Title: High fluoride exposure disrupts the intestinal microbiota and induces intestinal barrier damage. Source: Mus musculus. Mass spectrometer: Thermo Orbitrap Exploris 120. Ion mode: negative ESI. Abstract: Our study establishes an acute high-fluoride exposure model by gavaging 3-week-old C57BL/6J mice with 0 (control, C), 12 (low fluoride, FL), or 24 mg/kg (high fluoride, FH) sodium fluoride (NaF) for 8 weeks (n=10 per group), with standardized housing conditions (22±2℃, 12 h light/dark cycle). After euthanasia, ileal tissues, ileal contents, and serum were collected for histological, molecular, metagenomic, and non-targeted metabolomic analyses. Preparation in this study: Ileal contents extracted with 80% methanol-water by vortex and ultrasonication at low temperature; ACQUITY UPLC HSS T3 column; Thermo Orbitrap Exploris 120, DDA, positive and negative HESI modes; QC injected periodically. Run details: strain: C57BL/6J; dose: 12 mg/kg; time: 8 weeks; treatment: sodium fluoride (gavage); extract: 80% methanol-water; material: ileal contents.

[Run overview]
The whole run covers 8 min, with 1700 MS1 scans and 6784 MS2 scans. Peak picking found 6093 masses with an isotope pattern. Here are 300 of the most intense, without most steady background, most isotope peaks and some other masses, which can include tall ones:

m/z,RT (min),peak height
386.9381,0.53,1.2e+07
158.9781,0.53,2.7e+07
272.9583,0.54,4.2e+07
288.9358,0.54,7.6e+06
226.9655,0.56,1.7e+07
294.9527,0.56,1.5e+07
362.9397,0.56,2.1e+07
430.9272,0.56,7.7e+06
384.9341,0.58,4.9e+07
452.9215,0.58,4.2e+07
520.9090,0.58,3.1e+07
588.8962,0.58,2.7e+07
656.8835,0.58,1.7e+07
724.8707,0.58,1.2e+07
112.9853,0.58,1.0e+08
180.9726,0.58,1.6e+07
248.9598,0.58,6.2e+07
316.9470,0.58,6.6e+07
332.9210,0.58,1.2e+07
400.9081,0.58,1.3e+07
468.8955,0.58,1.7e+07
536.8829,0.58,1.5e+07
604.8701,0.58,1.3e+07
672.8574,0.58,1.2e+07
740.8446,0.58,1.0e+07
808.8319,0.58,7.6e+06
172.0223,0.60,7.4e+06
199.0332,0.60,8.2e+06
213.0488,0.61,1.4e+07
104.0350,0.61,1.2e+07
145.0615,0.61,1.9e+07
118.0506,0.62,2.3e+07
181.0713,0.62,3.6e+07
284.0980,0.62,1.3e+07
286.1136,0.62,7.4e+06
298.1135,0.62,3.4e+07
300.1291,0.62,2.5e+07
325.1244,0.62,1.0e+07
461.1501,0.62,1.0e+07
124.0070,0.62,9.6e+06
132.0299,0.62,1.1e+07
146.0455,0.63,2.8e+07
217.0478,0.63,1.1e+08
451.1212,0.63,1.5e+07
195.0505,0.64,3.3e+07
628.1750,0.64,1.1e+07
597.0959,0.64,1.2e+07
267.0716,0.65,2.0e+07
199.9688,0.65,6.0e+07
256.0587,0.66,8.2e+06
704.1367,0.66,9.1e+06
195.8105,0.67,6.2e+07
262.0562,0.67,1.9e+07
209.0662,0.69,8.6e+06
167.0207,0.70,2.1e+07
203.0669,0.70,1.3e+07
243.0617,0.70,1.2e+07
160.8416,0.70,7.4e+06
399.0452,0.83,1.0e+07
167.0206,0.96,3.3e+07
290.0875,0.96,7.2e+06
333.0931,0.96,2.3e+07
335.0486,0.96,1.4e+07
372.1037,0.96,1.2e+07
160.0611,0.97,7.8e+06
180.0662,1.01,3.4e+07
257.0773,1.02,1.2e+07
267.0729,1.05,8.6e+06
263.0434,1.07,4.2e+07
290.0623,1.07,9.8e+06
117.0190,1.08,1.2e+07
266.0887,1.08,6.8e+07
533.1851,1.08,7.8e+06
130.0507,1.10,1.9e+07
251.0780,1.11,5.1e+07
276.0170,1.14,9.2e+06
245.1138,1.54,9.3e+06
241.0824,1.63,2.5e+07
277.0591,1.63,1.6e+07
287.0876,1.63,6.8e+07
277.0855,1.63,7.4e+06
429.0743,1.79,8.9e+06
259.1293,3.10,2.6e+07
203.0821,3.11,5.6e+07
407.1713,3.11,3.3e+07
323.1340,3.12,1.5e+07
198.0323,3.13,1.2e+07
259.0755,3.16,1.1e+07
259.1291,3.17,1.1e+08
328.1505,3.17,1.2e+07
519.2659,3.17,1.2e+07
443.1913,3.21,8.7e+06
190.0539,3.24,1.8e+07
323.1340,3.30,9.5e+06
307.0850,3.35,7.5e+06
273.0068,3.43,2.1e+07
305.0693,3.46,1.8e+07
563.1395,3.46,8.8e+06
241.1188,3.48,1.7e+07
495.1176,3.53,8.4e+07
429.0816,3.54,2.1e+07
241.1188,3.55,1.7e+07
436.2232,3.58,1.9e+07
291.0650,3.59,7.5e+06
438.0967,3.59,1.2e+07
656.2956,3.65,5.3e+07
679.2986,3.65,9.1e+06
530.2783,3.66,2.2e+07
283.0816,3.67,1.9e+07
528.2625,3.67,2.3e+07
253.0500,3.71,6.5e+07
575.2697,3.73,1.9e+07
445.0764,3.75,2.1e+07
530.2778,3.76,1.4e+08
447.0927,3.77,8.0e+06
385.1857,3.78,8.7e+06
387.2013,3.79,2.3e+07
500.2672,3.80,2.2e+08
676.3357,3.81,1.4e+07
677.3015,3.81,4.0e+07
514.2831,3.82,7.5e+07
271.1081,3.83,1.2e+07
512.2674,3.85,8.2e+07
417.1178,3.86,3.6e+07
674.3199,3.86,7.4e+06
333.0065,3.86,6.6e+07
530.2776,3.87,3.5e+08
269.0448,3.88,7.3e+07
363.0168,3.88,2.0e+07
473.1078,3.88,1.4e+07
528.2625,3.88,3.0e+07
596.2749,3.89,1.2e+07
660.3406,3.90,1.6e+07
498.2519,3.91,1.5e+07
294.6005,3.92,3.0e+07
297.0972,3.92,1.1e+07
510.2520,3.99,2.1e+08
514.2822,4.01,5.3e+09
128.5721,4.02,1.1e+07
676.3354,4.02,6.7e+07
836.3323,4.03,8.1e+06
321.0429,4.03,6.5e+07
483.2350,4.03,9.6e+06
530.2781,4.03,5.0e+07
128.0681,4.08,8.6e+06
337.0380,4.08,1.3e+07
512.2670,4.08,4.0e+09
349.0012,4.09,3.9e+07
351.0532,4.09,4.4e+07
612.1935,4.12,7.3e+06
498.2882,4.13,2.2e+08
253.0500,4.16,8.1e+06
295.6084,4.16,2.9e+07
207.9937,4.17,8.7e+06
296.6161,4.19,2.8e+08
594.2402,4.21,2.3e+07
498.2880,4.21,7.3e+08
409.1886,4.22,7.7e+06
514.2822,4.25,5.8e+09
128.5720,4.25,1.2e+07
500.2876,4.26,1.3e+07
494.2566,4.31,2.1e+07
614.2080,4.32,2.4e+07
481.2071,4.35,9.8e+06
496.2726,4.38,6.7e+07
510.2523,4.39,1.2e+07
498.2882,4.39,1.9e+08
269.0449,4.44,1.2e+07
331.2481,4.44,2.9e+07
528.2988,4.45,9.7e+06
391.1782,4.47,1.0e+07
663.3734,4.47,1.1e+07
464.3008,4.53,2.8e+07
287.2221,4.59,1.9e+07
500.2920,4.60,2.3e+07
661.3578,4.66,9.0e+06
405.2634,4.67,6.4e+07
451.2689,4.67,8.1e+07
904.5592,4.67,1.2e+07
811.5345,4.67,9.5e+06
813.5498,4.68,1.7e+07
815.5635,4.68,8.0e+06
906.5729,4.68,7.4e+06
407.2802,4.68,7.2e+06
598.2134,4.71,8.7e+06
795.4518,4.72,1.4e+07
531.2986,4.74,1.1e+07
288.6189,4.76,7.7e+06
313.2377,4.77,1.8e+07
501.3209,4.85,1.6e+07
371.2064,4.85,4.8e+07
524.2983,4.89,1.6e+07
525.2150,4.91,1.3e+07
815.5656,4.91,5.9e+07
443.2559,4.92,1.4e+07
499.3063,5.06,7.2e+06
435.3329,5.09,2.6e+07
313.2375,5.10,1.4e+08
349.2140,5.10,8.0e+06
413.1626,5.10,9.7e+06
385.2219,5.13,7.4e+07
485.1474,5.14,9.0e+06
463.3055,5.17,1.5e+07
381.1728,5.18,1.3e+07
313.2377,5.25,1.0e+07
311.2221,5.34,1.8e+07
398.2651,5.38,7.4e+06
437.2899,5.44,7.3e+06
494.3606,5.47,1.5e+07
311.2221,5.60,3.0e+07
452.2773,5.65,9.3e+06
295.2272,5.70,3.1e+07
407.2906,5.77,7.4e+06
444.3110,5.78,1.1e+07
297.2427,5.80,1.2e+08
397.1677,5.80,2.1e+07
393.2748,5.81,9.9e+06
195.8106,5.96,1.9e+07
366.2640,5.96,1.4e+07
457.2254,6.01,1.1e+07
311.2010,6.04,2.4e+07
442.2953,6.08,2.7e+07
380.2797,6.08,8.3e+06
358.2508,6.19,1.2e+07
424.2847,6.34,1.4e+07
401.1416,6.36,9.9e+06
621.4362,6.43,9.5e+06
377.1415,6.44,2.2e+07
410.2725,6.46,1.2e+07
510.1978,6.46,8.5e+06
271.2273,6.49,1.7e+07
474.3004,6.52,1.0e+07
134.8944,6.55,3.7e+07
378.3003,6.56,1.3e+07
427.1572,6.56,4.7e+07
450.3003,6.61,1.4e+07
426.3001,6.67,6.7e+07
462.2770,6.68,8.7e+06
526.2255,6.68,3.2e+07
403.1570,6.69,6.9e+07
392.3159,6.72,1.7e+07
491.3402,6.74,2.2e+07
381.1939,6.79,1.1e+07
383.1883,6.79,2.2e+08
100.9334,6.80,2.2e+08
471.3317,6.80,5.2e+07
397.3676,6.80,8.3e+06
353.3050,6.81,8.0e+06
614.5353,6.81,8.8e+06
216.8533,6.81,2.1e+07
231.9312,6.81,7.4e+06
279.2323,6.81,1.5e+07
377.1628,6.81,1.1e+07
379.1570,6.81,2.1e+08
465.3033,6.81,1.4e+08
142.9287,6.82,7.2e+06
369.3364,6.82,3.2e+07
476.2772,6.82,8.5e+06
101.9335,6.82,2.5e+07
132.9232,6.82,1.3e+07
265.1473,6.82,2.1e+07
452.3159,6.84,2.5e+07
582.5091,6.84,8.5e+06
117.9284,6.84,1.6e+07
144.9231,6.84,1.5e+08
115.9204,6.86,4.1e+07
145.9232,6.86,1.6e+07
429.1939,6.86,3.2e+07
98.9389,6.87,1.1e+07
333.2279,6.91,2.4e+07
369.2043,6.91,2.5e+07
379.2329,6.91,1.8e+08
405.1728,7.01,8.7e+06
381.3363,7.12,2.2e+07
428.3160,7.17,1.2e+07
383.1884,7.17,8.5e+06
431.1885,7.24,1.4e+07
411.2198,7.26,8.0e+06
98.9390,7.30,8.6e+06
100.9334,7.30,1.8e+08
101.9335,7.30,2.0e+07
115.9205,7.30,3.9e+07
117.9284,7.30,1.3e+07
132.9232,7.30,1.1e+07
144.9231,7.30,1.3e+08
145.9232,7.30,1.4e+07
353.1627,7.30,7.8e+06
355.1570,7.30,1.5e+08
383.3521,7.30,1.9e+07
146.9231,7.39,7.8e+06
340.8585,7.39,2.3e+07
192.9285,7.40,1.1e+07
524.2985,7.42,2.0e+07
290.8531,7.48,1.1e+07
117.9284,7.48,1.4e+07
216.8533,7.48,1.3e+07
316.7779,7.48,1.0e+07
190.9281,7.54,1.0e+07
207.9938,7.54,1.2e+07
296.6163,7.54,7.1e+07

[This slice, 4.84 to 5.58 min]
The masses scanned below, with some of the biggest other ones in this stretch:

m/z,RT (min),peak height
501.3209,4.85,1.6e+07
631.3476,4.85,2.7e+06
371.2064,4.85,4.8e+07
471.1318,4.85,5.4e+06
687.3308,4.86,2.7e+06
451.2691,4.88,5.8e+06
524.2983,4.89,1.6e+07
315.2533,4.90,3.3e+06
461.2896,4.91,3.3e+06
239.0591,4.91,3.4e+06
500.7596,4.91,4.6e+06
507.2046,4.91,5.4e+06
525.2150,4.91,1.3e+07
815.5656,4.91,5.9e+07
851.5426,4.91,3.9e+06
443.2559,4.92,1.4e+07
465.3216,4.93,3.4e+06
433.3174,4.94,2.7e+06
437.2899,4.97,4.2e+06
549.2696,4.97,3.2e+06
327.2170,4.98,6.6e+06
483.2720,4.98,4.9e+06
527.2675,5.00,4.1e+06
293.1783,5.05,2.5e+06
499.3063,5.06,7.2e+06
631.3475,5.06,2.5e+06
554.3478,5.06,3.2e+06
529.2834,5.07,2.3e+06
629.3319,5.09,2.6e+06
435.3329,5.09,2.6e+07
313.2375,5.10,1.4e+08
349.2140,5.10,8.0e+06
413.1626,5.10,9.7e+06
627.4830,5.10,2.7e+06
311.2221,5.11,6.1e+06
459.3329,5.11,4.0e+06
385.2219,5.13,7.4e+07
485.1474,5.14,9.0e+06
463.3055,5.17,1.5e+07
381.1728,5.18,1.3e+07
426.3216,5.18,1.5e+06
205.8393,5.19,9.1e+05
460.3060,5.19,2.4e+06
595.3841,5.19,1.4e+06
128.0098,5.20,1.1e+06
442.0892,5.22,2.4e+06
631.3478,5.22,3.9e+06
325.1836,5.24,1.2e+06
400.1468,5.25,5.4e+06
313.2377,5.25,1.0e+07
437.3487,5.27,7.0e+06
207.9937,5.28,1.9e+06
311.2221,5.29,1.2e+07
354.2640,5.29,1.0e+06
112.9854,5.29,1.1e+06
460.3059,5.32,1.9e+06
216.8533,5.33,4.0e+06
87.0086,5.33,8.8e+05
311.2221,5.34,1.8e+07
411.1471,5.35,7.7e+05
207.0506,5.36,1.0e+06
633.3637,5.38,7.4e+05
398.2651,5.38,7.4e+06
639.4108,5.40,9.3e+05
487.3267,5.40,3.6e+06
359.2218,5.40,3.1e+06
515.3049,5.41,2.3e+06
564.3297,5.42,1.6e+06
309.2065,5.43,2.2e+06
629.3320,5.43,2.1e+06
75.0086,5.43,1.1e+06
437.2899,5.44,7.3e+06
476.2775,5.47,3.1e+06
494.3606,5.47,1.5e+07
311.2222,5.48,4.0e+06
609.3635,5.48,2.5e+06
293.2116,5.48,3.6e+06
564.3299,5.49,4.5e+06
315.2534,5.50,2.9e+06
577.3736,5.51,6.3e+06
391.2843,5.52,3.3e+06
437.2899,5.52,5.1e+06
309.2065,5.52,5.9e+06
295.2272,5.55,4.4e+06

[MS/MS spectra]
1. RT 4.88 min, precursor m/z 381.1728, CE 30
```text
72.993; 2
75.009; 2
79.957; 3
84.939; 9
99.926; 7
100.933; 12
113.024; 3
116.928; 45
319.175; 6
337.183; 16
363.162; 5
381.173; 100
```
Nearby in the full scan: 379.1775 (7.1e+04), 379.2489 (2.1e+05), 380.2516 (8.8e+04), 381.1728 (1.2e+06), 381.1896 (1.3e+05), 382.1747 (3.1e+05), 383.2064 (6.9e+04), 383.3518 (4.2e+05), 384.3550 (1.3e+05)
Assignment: Probably not a sample metabolite as such: chromium adduct ion, CrC18H33O5-. Confidence 0.50.

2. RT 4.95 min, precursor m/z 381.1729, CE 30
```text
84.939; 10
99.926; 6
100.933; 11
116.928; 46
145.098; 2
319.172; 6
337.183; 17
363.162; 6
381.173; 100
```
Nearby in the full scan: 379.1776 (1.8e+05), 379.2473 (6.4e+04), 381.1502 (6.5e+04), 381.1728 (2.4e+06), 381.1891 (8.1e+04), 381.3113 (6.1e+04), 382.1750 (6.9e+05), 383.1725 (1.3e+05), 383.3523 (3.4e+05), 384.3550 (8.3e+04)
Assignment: Probably not a sample metabolite as such: chromium adduct ion, CrC18H33O5-. Confidence 0.50.

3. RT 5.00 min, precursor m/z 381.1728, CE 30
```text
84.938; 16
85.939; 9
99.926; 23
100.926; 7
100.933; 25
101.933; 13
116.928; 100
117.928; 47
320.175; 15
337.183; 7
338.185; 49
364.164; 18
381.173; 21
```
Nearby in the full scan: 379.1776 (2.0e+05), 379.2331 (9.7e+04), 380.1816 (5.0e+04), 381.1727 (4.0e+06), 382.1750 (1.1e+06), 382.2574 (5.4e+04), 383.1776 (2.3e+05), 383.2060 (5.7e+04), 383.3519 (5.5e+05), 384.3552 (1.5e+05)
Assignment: Ion formula probably C20H29O5S-. This ion alone may not settle the call. Much of the strong signal is not assigned to this ion.

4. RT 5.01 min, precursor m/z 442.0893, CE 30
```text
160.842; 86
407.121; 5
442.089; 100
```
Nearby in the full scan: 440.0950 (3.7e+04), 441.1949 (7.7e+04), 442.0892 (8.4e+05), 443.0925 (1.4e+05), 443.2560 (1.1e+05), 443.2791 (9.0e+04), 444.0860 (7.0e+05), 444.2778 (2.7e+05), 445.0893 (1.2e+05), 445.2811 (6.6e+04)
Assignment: Likely inorganic or metal-containing ion. Confidence 0.80.

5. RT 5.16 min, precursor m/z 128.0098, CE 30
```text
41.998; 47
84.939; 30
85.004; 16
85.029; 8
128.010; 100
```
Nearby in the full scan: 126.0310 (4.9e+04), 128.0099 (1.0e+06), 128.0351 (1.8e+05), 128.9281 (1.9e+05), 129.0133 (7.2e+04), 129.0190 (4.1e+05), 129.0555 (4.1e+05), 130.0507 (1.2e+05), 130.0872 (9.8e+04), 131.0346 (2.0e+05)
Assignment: Composition C3H2N3O3-; not identified further. Confidence 1.00.
Peak formulas, by exact mass: 41.998: CNO- (loss of C2H2N2O2); 85.004: C2HN2O2- (loss of HNCO); 128.010: precursor

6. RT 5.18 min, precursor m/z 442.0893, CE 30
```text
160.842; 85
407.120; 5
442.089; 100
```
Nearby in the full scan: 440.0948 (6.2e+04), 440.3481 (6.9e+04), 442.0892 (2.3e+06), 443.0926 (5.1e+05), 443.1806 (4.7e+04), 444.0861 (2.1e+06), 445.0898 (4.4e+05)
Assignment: Likely inorganic or metal-containing ion. A better scan would help confirm this. Confidence 0.78.

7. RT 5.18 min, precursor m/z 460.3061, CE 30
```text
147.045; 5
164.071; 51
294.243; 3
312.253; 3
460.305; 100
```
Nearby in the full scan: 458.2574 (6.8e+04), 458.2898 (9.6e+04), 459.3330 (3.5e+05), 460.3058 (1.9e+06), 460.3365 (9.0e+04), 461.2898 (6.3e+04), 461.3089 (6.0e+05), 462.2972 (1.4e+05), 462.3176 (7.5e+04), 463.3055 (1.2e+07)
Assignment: C27H42NO5-; most likely C27H43NO5 as [M-H]-. No structure assigned. Confidence 0.99. Class: Carboxylic acids and derivatives.
Peak formulas, by exact mass: 147.045: C9H7O2-; 164.071: C9H10NO2-; 294.243: C18H32NO2-; 312.253: C18H34NO3-; 460.305: precursor
Candidates for C27H43NO5 [M-H]-, with the chance of each: 0.17 O=C(CCCCCCCC1OC1CCCCCCCCO)NC(Cc1ccccc1)C(=O)O (in silico); 0.83 not listed

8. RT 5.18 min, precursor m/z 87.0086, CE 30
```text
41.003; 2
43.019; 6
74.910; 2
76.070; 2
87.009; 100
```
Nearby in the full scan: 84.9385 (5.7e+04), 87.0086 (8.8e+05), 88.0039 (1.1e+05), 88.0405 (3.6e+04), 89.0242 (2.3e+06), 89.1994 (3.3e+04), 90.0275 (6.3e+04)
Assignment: Composition C3H3O3-; not identified further. Confidence 1.00.
Peak formulas, by exact mass: 41.003: C2HO- (loss of CH2O2); 43.019: C2H3O- (loss of CO2); 87.009: precursor

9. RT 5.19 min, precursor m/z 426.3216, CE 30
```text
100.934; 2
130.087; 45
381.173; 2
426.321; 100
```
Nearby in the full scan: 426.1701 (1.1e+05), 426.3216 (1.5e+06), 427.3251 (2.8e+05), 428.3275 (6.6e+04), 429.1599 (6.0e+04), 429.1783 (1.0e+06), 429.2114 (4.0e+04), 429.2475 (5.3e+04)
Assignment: C24H44NO5-; most likely C24H45NO5 as [M-H]-. No structure assigned. Confidence 0.98.
Peak formulas, by exact mass: 130.087: C6H12NO2-; 426.321: precursor
Candidates for C24H45NO5 [M-H]-, with the chance of each: 0.09 CC(C)CC(NC(=O)CCCCCCCC1OC1CCCCCCCCO)C(=O)O (in silico); 0.08 CCC(C)C(NC(=O)CCCCCCCC1OC1CCCCCCCCO)C(=O)O (in silico); 0.83 not listed

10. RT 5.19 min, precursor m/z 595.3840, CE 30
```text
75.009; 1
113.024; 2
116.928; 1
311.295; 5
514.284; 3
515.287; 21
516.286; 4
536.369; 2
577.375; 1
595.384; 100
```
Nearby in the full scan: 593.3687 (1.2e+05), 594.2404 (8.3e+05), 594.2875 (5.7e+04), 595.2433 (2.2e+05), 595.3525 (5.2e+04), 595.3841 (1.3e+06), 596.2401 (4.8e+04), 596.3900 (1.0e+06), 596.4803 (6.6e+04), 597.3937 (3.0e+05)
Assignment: No confident formula. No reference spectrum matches.

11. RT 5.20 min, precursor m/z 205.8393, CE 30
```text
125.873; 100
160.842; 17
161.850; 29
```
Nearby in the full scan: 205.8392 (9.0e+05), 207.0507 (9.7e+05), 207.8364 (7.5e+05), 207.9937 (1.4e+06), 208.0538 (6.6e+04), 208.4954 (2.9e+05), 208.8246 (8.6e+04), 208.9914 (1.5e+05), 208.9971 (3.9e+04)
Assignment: Likely inorganic or metal-containing ion. Confidence 0.80.

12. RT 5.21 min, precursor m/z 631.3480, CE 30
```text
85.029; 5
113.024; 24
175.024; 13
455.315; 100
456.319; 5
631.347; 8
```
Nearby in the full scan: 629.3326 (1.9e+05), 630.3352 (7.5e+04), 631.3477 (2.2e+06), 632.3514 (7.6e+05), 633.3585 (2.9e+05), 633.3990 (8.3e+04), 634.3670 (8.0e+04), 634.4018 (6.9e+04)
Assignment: C35H51O10-; most likely C35H52O10 as [M-H]-. No structure assigned. Confidence 0.89.
Peak formulas, by exact mass: 85.029: C4H5O2-; 113.024: C5H5O3-; 175.024: C6H7O6-; 455.315: C29H43O4-; 631.347: precursor

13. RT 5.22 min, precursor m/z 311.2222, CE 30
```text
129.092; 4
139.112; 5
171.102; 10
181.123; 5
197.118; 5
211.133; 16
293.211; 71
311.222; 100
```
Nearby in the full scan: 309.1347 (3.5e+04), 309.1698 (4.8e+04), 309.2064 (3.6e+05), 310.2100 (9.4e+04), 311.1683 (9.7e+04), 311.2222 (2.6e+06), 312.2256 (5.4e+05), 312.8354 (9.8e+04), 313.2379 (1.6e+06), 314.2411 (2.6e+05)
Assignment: Composition C18H31O4-; not identified further. Confidence 1.00.
Peak formulas, by exact mass: 129.092: C7H13O2-; 139.112: C9H15O-; 171.102: C9H15O3-; 181.123: C11H17O2-; 197.118: C11H17O3-; 211.133: C12H19O3-; 293.211: C18H29O3- (loss of H2O); 311.222: precursor

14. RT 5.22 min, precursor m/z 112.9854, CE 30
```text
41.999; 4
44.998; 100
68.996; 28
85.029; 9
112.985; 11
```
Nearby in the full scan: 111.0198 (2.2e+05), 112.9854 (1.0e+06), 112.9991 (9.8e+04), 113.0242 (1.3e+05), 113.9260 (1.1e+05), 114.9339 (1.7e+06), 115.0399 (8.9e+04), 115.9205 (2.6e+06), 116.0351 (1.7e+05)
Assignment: Composition C2F3O2-; not identified further. Much of the strong signal is not assigned to this ion.

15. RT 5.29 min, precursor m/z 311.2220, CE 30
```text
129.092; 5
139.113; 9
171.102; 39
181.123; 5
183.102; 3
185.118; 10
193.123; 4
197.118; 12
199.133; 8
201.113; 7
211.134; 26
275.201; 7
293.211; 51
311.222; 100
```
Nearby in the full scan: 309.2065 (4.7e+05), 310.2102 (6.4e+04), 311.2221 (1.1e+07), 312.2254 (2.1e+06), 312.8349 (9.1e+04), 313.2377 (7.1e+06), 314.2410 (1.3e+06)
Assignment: Composition C18H31O4-; not identified further. Confidence 1.00.
Peak formulas, by exact mass: 129.092: C7H13O2-; 139.113: C9H15O-; 171.102: C9H15O3-; 181.123: C11H17O2-; 183.102: C10H15O3-; 185.118: C10H17O3-; 193.123: C12H17O2-; 197.118: C11H17O3-; 199.133: C11H19O3-; 201.113: C10H17O4-; 211.134: C12H19O3-; 275.201: C18H27O2- (loss of 2 H2O); 293.211: C18H29O3- (loss of H2O); 311.222: precursor

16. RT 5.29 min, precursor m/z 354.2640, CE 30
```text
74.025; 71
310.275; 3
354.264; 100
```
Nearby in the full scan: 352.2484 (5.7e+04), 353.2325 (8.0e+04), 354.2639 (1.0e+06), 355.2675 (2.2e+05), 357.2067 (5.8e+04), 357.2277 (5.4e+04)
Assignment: Tentatively the lipid FA 18:1;O amide of glycine (C20H37NO4, [M-H]-). Confidence 0.57.
Peak formulas, by exact mass: 74.025: C2H4NO2-; 310.275: C19H36NO2- (loss of CO2); 354.264: precursor

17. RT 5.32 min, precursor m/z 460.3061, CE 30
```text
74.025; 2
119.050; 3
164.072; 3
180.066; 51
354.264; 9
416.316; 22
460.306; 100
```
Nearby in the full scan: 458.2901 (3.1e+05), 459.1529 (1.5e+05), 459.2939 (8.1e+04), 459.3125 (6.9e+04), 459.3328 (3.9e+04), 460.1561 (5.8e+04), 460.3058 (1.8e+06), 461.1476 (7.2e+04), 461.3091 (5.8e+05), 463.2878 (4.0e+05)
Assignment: C27H42NO5-; most likely C27H43NO5 as [M-H]-. No structure assigned. Confidence 0.99.
Peak formulas, by exact mass: 74.025: C2H4NO2-; 119.050: C8H7O-; 164.072: C9H10NO2-; 180.066: C9H10NO3-; 354.264: C20H36NO4-; 416.316: C26H42NO3- (loss of CO2); 460.306: precursor

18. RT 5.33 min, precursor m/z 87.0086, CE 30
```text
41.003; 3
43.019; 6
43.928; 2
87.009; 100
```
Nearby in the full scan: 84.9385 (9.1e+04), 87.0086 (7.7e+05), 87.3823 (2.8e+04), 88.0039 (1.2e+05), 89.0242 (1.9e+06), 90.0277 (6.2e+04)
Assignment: Composition C3H3O3-; not identified further. Possibly formed in the source. Confidence 1.00.
Peak formulas, by exact mass: 41.003: C2HO- (loss of CH2O2); 43.019: C2H3O- (loss of CO2); 87.009: precursor

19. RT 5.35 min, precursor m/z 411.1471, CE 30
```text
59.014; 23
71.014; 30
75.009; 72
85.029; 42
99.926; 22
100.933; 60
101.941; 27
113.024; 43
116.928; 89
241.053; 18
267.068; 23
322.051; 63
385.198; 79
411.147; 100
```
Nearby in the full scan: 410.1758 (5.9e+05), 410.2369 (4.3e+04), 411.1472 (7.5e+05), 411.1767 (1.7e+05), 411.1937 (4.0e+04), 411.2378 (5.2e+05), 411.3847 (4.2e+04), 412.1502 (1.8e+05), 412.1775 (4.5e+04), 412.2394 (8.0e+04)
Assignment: No confident formula. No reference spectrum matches. The spectrum may be mixed.

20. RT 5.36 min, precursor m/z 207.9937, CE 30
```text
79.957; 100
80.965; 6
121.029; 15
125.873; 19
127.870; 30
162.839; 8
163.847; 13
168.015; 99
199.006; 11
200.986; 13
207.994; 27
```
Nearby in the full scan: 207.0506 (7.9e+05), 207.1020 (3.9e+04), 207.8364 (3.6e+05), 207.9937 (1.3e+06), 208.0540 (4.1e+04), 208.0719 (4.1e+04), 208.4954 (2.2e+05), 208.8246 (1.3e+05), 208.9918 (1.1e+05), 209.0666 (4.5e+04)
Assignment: Likely inorganic or metal-containing ion. A better scan would help confirm this. Confidence 0.78.

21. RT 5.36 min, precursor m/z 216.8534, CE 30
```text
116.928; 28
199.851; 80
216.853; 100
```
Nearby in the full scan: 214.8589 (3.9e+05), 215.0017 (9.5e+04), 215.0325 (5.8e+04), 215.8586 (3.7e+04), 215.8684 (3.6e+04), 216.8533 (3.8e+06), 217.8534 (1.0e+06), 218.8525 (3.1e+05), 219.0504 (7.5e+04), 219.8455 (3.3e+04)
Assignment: Likely inorganic or metal-containing ion. Confidence 0.80.

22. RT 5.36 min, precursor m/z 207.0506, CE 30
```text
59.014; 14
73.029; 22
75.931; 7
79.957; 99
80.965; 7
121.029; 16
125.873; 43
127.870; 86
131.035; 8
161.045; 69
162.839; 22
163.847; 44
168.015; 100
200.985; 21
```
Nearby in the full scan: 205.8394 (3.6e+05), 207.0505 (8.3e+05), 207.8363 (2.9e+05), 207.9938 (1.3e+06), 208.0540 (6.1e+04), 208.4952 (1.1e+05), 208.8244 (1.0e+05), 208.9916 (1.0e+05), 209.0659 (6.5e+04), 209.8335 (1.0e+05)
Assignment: Composition C7H11O7-; not identified further. Much of the strong signal is not assigned to this ion.

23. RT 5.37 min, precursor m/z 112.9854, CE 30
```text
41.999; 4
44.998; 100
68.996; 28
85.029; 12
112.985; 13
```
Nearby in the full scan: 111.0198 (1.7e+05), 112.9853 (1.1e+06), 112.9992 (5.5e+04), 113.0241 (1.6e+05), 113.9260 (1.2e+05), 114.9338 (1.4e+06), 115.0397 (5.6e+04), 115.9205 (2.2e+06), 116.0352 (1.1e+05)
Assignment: Composition C2F3O2-; not identified further. Much of the strong signal is not assigned to this ion.

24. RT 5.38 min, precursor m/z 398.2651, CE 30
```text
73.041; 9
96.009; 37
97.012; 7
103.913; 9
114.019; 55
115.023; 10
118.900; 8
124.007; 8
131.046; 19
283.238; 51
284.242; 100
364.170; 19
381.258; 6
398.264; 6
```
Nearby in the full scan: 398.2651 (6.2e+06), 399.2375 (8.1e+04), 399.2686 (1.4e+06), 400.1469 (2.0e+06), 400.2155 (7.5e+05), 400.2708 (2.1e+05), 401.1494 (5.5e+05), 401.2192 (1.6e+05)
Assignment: Composition C20H36N3O5-; not identified further. Confidence 0.99. Class: Carboxylic acids and derivatives.
Peak formulas, by exact mass: 73.041: C2H5N2O-; 96.009: C4H2NO2-; 114.019: C4H4NO3-; 131.046: C4H7N2O3-; 283.238: C16H31N2O2-; 398.264: precursor

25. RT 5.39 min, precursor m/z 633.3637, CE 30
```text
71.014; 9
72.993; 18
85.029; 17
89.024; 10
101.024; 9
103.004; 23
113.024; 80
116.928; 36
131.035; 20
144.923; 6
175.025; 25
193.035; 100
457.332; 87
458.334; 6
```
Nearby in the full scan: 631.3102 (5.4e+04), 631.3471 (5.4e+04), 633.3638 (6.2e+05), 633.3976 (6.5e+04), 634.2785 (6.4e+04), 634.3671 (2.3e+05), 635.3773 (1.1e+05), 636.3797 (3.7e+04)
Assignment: Composition C35H53O10-; not identified further. Confidence 0.93.
Peak formulas, by exact mass: 71.014: C3H3O2-; 72.993: C2HO3-; 85.029: C4H5O2-; 89.024: C3H5O3-; 101.024: C4H5O3-; 103.004: C3H3O4-; 113.024: C5H5O3-; 131.035: C5H7O4-; 175.025: C6H7O6-; 193.035: C6H9O7-; 457.332: C29H45O4-

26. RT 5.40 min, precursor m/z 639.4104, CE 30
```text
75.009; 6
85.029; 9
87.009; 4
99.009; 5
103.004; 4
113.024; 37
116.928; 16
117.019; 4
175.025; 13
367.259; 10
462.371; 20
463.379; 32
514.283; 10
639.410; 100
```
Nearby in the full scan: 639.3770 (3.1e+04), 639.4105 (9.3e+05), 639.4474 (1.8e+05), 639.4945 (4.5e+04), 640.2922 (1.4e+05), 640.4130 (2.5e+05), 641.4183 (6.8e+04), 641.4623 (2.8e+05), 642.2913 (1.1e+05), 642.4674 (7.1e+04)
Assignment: C35H59O10-; most likely C35H60O10 as [M-H]-. No structure assigned. Confidence 0.96.
Peak formulas, by exact mass: 75.009: C2H3O3-; 85.029: C4H5O2-; 87.009: C3H3O3-; 99.009: C4H3O3-; 103.004: C3H3O4-; 113.024: C5H5O3-; 117.019: C4H5O4-; 175.025: C6H7O6-; 462.371: C29H50O4-•; 463.379: C29H51O4-; 639.410: precursor

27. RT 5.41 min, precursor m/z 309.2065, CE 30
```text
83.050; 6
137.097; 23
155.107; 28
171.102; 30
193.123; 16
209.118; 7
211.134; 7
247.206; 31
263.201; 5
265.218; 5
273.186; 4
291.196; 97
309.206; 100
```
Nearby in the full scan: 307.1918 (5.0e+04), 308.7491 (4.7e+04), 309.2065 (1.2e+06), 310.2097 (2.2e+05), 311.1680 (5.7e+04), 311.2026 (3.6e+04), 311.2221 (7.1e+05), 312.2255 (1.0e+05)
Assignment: Composition C18H29O4-; not identified further. Confidence 1.00.
Peak formulas, by exact mass: 83.050: C5H7O-; 137.097: C9H13O-; 155.107: C9H15O2-; 171.102: C9H15O3-; 193.123: C12H17O2-; 209.118: C12H17O3-; 211.134: C12H19O3- (loss of C6H10O); 247.206: C17H27O- (loss of CH2O3); 263.201: C17H27O2- (loss of CH2O2); 273.186: C18H25O2- (loss of 2 H2O); 291.196: C18H27O3- (loss of H2O); 309.206: precursor

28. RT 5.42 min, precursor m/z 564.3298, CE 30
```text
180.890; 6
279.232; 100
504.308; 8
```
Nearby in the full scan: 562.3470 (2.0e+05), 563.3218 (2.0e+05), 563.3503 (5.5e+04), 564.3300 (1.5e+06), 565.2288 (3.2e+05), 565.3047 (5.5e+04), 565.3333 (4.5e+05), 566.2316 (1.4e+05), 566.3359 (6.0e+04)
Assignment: [M+HCOO]- of LPC 18:2, C26H50NO7P (rule-based lipid annotation).
Peak formulas, by exact mass: 279.232: C18H31O2-; 504.308: C25H47NO7P- (loss of C2H4O2)

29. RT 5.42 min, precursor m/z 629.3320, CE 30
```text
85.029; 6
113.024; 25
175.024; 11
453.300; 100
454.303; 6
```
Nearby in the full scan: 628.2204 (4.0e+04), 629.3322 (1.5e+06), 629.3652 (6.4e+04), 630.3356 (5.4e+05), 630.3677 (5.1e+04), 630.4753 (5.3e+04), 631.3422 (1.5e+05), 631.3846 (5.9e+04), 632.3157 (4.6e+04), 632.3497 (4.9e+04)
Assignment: Ion formula probably C35H49O10-. Confidence 0.66.
Peak formulas, by exact mass: 85.029: C4H5O2-; 113.024: C5H5O3-; 175.024: C6H7O6-; 453.300: C29H41O4-

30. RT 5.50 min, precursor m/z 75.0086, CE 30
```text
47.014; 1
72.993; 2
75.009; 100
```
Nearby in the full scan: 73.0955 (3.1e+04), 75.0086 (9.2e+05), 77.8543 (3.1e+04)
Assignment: Composition C2H3O3-; not identified further. A better scan would help confirm this.

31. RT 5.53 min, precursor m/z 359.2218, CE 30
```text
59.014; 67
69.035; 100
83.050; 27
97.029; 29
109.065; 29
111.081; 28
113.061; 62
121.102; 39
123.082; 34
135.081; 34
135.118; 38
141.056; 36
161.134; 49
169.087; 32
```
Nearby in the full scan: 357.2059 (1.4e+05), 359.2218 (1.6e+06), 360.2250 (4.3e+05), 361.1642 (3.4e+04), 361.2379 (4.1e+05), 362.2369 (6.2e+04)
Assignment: Composition C22H31O4-; not identified further. Confidence 1.00.
Peak formulas, by exact mass: 59.014: C2H3O2-; 69.035: C4H5O-; 83.050: C5H7O-; 97.029: C5H5O2-; 109.065: C7H9O-; 111.081: C7H11O-; 113.061: C6H9O2-; 121.102: C9H13-; 123.082: C8H11O-; 135.081: C9H11O-; 135.118: C10H15-; 141.056: C7H9O3-; 161.134: C12H17-; 169.087: C9H13O3-

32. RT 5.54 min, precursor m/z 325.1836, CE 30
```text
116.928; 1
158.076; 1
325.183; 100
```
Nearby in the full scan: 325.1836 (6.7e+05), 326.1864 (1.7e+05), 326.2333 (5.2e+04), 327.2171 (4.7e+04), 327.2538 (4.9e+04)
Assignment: Ion formula probably C18H29O3S-. A better scan would help confirm this. Confidence 0.75.
Candidates for C18H30O3S [M-H]-, with the chance of each: 0.18 2-dodecylbenzenesulfonic acid, CCCCCCCCCCCCc1ccccc1S(=O)(=O)O; 0.82 not listed

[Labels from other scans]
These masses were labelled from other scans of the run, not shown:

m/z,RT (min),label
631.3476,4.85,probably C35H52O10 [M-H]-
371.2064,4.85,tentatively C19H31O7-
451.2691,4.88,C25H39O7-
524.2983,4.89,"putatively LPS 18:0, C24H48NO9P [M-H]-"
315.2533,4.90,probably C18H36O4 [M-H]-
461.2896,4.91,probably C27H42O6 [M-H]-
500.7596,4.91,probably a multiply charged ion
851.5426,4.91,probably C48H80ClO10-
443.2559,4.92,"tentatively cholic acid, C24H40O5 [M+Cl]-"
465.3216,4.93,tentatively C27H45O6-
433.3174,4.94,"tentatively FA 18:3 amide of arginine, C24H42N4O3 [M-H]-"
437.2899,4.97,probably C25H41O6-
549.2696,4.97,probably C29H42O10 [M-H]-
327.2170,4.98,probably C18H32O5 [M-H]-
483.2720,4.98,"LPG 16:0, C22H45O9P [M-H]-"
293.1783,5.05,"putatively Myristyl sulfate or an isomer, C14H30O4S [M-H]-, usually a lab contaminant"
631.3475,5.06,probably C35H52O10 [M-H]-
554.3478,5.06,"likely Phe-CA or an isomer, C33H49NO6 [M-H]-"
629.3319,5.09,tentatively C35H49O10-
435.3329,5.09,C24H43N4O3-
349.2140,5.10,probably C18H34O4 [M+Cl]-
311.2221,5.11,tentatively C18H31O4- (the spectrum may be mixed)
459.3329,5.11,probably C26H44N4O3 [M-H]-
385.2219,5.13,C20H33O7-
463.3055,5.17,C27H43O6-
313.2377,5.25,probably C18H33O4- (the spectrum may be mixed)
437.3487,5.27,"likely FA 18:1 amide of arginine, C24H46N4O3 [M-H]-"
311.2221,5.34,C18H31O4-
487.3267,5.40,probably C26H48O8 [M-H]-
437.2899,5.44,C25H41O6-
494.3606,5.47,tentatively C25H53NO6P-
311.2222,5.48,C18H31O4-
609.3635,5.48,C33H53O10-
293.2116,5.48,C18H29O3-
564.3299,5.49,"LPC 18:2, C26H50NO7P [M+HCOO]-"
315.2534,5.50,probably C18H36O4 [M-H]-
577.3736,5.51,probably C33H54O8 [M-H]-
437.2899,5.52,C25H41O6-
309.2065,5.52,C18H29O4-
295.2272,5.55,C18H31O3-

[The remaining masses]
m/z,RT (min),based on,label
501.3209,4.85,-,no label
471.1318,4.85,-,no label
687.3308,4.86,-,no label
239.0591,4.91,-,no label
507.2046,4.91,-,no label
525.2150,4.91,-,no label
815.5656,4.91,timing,probably [2M-H]- of the molecule that gives 443.2559 (tentatively cholic acid)
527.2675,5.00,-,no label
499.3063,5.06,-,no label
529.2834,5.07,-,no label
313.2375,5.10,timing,probably [M-H]- of the molecule that gives 349.2140 (C18H34O4)
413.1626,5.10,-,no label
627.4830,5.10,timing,probably [2M-H]- of the molecule that gives 349.2140 (C18H34O4)
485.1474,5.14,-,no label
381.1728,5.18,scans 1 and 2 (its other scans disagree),probably a chromium adduct ion
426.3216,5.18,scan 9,probably C24H45NO5 [M-H]-
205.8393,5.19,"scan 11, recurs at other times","probably an inorganic or metal-containing ion (perhaps background, or a peak's tail)"
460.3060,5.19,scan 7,probably C27H43NO5 [M-H]-
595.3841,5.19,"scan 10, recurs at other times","no label (perhaps background, or a peak's tail)"
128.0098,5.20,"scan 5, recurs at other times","C3H2N3O3- (perhaps background, or a peak's tail)"
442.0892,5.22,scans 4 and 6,probably an inorganic or metal-containing ion
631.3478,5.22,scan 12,probably C35H52O10 [M-H]-
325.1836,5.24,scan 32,tentatively C18H29O3S-
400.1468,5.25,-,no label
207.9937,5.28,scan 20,probably an inorganic or metal-containing ion
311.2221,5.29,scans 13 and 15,C18H31O4-
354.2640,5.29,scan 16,"tentatively FA 18:1;O amide of glycine, C20H37NO4 [M-H]-"
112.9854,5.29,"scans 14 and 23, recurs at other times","probably C2F3O2- (the spectrum may be mixed) (perhaps background, or a peak's tail)"
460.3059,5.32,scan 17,probably C27H43NO5 [M-H]-
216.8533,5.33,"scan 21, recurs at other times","probably an inorganic or metal-containing ion (perhaps background, or a peak's tail)"
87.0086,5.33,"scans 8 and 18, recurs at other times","C3H3O3- (perhaps background, or a peak's tail)"
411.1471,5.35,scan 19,no label
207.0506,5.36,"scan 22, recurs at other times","probably C7H11O7- (the spectrum may be mixed) (perhaps background, or a peak's tail)"
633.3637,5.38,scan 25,C35H53O10-
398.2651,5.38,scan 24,C20H36N3O5-
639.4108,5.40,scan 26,probably C35H60O10 [M-H]-
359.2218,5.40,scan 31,C22H31O4-
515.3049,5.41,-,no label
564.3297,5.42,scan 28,"LPC 18:2, C26H50NO7P [M+HCOO]-"
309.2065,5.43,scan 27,C18H29O4-
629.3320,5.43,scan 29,tentatively C35H49O10-
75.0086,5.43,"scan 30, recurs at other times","probably C2H3O3- (perhaps background, or a peak's tail)"
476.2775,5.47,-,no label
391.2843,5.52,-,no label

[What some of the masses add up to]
- At 4.92 min, 2 masses probably come from one molecule, tentatively cholic acid (C24H40O5): 443.2559 [M+Cl]- and 815.5656 [2M-H]-.
- At 5.10 min, 3 masses probably come from one molecule, C18H34O4: 349.2140 [M+Cl]-, 313.2375 [M-H]- and 627.4830 [2M-H]-.